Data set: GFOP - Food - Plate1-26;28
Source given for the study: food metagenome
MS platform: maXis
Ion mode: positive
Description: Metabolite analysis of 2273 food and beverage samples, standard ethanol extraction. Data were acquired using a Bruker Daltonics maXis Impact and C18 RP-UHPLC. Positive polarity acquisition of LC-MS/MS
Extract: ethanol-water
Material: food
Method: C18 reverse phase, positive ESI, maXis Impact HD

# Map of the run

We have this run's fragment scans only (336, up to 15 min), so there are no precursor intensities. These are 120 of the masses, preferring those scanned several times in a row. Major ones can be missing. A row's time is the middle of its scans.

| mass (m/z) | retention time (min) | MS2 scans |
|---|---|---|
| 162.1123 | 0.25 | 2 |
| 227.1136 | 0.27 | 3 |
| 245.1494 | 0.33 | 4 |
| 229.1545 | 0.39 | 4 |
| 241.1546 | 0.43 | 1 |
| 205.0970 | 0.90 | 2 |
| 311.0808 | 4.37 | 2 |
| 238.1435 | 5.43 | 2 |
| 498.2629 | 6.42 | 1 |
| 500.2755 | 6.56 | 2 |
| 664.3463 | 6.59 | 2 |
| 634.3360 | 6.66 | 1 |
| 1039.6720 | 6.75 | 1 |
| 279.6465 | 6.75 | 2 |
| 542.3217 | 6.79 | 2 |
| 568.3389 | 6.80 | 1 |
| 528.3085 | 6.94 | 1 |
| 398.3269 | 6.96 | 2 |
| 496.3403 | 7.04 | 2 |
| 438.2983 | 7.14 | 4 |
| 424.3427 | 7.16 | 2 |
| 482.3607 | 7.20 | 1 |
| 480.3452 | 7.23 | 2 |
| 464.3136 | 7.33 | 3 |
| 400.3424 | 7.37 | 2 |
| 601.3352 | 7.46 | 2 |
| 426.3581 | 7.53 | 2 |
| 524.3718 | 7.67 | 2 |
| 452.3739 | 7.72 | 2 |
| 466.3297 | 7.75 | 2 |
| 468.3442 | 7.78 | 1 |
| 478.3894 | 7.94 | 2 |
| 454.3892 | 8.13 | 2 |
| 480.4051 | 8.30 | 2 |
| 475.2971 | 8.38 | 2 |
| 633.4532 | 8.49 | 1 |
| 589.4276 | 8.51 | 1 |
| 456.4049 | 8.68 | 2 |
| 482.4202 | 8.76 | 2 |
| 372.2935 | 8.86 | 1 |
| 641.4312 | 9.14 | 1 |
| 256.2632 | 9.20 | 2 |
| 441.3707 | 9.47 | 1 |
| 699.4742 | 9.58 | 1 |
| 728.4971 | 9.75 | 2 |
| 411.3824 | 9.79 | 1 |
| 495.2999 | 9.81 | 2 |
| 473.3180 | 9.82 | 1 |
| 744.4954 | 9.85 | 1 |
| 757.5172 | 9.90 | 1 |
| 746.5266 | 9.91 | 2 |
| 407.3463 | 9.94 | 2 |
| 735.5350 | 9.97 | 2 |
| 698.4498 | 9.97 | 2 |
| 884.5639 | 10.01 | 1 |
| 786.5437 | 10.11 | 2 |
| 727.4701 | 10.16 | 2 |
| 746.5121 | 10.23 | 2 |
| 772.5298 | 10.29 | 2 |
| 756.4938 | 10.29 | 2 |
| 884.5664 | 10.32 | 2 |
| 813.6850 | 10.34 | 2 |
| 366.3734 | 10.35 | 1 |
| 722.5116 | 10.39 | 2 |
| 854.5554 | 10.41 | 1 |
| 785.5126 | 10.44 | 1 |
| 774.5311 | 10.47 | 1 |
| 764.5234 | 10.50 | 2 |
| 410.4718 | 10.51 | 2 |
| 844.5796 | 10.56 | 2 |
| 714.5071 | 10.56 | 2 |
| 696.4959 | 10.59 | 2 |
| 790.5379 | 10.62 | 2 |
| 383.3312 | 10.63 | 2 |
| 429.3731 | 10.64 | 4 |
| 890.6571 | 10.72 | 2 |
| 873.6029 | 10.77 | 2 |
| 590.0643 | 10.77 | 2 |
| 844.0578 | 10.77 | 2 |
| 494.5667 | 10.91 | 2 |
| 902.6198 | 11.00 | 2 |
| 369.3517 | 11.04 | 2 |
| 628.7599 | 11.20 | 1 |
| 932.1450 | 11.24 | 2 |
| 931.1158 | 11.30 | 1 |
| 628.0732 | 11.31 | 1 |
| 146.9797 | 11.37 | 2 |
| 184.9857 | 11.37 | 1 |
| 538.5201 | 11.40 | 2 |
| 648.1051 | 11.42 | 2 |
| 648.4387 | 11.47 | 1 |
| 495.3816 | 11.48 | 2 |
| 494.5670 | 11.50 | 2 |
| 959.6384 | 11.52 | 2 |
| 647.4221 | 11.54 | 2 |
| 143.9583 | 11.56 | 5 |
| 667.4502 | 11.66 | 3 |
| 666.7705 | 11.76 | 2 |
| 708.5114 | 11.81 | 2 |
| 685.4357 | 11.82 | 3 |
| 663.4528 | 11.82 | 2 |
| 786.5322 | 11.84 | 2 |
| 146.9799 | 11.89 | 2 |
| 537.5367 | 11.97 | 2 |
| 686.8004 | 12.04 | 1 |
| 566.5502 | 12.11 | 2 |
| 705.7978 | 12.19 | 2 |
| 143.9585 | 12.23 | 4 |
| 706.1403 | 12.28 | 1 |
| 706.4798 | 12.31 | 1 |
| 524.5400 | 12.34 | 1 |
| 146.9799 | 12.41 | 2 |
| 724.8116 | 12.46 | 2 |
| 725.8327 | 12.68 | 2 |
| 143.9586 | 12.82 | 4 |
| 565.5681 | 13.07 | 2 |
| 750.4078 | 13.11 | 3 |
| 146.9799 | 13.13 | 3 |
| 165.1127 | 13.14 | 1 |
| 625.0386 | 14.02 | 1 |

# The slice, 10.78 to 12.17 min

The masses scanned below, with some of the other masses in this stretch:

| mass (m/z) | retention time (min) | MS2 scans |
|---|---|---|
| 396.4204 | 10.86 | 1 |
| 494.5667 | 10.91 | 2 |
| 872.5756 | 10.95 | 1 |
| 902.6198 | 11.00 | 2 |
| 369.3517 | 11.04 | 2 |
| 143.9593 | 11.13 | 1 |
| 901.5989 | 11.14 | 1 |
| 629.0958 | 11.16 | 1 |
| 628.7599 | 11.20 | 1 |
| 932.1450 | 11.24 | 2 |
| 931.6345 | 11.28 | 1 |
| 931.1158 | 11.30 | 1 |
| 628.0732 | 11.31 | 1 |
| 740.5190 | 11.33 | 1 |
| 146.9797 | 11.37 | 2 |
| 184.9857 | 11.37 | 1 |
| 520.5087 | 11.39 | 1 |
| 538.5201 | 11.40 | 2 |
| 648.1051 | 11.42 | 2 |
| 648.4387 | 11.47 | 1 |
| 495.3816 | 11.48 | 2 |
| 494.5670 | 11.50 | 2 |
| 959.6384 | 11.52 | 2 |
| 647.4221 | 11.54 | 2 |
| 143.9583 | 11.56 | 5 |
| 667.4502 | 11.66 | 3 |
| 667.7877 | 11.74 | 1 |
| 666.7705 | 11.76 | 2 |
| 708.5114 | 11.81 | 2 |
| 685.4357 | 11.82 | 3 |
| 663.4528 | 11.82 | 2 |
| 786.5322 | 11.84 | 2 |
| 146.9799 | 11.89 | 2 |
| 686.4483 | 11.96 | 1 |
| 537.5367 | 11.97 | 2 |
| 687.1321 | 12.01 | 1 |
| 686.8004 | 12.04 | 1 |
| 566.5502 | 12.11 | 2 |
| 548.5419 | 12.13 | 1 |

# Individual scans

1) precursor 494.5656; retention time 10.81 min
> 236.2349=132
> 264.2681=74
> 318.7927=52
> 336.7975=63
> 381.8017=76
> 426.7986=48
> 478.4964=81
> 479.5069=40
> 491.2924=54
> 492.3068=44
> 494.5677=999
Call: Ion formula probably C34H72N+. This scan alone may not settle the call.

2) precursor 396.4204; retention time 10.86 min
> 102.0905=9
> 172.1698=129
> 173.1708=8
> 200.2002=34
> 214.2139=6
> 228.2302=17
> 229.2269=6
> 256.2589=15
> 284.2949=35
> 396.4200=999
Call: Tentatively N-octyloctadecanamide, CCCCCCCCCCCCCCCCCC(=O)NCCCCCCCC or a related isomer (C26H53NO, [M+H]+).
Peak assignments: 102.0905: C5H12NO+ | 172.1698: C10H22NO+ | 200.2002: C12H26NO+ | 284.2949: C18H38NO+ | 396.4200: precursor
Possible structures for C26H53NO [M+H]+ (probability): N-octyloctadecanamide, CCCCCCCCCCCCCCCCCC(=O)NCCCCCCCC, p=0.13 | N-hexadecyldecanamide, CCCCCCCCCCCCCCCCNC(=O)CCCCCCCCC, p=0.12 | 16-methyl-N-octylheptadecanamide, CCCCCCCCNC(=O)CCCCCCCCCCCCCCC(C)C, p=0.07 | N,N-dioctyldecanamide, CCCCCCCCCC(=O)N(CCCCCCCC)CCCCCCCC, p=0.04 | other, p=0.64

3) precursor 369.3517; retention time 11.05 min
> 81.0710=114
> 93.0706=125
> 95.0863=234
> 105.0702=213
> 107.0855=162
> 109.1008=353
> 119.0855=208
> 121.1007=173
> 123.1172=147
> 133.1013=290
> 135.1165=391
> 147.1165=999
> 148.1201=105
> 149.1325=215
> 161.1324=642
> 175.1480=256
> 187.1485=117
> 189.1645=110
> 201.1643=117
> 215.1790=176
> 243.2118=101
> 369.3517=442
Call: The ion is C27H45+.
Peak assignments: 93.0706: C7H9+ | 95.0863: C7H11+ | 105.0702: C8H9+ | 107.0855: C8H11+ | 109.1008: C8H13+ | 119.0855: C9H11+ | 121.1007: C9H13+ | 123.1172: C9H15+ | 133.1013: C10H13+ | 135.1165: C10H15+ | 147.1165: C11H15+ | 149.1325: C11H17+ | 161.1324: C12H17+ | 175.1480: C13H19+ | 187.1485: C14H19+ | 189.1645: C14H21+ | 201.1643: C15H21+ | 215.1790: C16H23+ | 243.2118: C18H27+ | 369.3517: precursor

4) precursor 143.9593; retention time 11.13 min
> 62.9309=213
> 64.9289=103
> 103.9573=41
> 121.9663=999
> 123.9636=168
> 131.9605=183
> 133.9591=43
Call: Reads as inorganic or metal-containing ion.

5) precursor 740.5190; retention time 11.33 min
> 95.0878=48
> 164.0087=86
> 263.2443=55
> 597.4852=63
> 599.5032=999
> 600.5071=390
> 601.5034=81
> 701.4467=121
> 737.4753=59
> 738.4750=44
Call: Fragments are those of a phosphatidylethanolamine. Mass fits PE 36:4, C41H74NO8P, as [M+H]+.
Peak assignments: 599.5032: C39H67O4+

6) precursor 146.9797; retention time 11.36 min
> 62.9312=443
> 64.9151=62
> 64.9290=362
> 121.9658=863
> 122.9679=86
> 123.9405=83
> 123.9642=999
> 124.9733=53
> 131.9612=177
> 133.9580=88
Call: Reads as inorganic or metal-containing ion.

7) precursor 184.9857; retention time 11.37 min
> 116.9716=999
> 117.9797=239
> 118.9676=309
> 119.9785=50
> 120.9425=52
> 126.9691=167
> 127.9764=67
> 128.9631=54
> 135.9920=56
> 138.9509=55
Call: Reads as inorganic or metal-containing ion.

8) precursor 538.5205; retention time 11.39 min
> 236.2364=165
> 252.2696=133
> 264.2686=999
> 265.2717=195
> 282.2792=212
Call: [M+H]+ of Cer 18:1;O2/16:0, C34H67NO3 (rule-based lipid annotation).
Peak assignments: 236.2364: C16H30N+ | 252.2696: C17H34N+ | 264.2686: C18H34N+ | 282.2792: C18H36NO+

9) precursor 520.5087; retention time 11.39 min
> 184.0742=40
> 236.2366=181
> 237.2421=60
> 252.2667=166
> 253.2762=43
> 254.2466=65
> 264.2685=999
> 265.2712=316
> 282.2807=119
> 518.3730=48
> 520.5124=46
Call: Appears at about the same time as scan 8, and the two masses fit one molecule, C34H67NO3, as [M+H]+ there and [M+H-H2O]+ here. Fragments are those of a ceramide. Mass fits Cer 18:1;O2/16:0, C34H67NO3, as [M+H-H2O]+. Double-bond positions are not determined.
Peak assignments: 236.2366: C16H30N+ | 264.2685: C18H34N+ | 520.5124: precursor

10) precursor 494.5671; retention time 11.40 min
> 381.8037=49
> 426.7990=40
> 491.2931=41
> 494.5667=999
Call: Ion formula probably C34H72N+. This scan alone may not settle the call.

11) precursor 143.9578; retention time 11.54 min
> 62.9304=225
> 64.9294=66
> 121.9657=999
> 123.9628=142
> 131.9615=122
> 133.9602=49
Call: Reads as inorganic or metal-containing ion.

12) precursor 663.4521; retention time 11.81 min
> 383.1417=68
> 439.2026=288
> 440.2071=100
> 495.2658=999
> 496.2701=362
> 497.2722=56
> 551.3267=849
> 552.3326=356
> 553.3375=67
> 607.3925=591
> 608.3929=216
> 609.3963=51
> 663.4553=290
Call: Tris(2,4-di-tert-butylphenyl)phosphate, C42H63O4P, [M+H]+, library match (level 2). SMILES CC(C)(C)c1ccc(OP(=O)(Oc2ccc(C(C)(C)C)cc2C(C)(C)C)Oc2ccc(C(C)(C)C)cc2C(C)(C)C)c(C(C)(C)C)c1.
Peak assignments: 383.1417: C22H24O4P+ | 439.2026: C26H32O4P+ | 495.2658: C30H40O4P+ | 551.3267: C34H48O4P+ | 607.3925: C38H56O4P+ (C4H8 lost) | 663.4553: precursor

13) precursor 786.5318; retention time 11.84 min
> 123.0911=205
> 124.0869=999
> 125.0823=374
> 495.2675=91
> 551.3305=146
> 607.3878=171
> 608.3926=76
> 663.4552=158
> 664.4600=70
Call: Fragments with one fitting formula: 125.0823 C5H9N4+, 124.0869 C6H10N3+, 123.0911 C7H11N2+. Formula: undetermined. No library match.

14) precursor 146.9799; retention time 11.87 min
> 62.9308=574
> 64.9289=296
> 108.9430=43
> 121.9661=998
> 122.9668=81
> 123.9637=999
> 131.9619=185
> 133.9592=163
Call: Reads as inorganic or metal-containing ion.

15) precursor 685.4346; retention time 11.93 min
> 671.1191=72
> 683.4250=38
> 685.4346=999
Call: Comes out with scan 12, and the two masses fit one molecule, C42H63O4P, as [M+H]+ there and [M+Na]+ here. So this ion is probably C42H63NaO4P+.

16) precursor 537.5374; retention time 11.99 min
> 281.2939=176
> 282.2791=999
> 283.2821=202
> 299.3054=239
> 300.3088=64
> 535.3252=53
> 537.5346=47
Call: Tentatively N-[2-(hexadecanoylamino)ethyl]hexadecanamide, CCCCCCCCCCCCCCCC(=O)NCCNC(=O)CCCCCCCCCCCCCCC or a related isomer (C34H68N2O2, [M+H]+).
Peak assignments: 281.2939: C18H37N2+ | 282.2791: C18H36NO+ | 299.3054: C18H39N2O+ | 537.5346: precursor

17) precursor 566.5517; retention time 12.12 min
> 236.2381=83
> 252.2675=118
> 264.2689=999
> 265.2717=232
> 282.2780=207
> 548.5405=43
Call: Level 3: Cer 18:1;O2/18:0 | C36H71NO3 | [M+H]+.
Peak assignments: 236.2381: C16H30N+ | 252.2675: C17H34N+ | 264.2689: C18H34N+ | 282.2780: C18H36NO+ | 548.5405: C36H70NO2+ (H2O lost)

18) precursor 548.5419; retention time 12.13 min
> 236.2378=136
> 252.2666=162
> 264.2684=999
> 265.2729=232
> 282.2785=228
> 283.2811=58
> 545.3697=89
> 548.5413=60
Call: Cer 18:1;O2/18:0, C36H71NO3, [M+H-H2O]+; ceramide by its class-specific fragments. Double-bond positions are not determined.
Peak assignments: 236.2378: C16H30N+ | 264.2684: C18H34N+ | 282.2785: C18H36NO+ | 548.5413: precursor

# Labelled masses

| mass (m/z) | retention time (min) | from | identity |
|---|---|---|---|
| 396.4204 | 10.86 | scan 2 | tentatively N-octyloctadecanamide or an isomer, C26H53NO [M+H]+, usually a lab contaminant |
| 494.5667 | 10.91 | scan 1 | tentatively C34H72N+ |
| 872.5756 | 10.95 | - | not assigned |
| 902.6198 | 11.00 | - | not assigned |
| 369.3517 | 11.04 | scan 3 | C27H45+ |
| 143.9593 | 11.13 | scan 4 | probably an inorganic or metal-containing ion |
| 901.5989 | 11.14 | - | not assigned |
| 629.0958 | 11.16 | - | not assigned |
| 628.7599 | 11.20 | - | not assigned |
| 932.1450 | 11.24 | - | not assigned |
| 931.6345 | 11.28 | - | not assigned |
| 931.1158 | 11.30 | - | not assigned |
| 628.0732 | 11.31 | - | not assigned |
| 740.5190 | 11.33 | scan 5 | PE 36:4, C41H74NO8P [M+H]+ |
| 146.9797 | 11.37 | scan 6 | probably an inorganic or metal-containing ion |
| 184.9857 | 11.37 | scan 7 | probably an inorganic or metal-containing ion |
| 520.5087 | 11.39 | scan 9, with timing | probably [M+H-H2O]+ of the molecule that gives 538.5201 (Cer 18:1;O2/16:0) |
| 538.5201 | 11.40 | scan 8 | Cer 18:1;O2/16:0, C34H67NO3 [M+H]+ |
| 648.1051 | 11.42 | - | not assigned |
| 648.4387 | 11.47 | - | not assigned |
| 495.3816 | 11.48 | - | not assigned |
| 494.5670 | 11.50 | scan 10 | tentatively C34H72N+ |
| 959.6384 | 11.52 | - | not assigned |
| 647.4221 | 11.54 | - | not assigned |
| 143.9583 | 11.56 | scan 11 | probably an inorganic or metal-containing ion |
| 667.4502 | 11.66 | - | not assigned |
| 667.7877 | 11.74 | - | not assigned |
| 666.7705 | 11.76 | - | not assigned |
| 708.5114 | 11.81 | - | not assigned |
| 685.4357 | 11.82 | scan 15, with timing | probably [M+Na]+ of the molecule that gives 663.4528 (putatively Tris(2,4-di-tert-butylphenyl)phosphate), usually a lab contaminant |
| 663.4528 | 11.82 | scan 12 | putatively Tris(2,4-di-tert-butylphenyl)phosphate, C42H63O4P [M+H]+, usually a lab contaminant |
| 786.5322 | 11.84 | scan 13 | not assigned |
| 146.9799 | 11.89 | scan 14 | probably an inorganic or metal-containing ion |
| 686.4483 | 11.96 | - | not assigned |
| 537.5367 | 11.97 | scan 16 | tentatively N-[2-(hexadecanoylamino)ethyl]hexadecanamide or an isomer, C34H68N2O2 [M+H]+, usually a lab contaminant |
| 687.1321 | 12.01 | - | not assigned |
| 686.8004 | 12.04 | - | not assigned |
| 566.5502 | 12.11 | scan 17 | Cer 18:1;O2/18:0, C36H71NO3 [M+H]+ |
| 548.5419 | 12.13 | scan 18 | Cer 18:1;O2/18:0, C36H71NO3 [M+H-H2O]+ |

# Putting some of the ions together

- At 11.40 min, 2 masses probably come from one molecule, Cer 18:1;O2/16:0 (C34H67NO3): 538.5201 [M+H]+ and 520.5087 [M+H-H2O]+.
- At 11.82 min, 2 masses probably come from one molecule, putatively Tris(2,4-di-tert-butylphenyl)phosphate (C42H63O4P), usually a lab contaminant: 663.4528 [M+H]+ and 685.4357 [M+Na]+.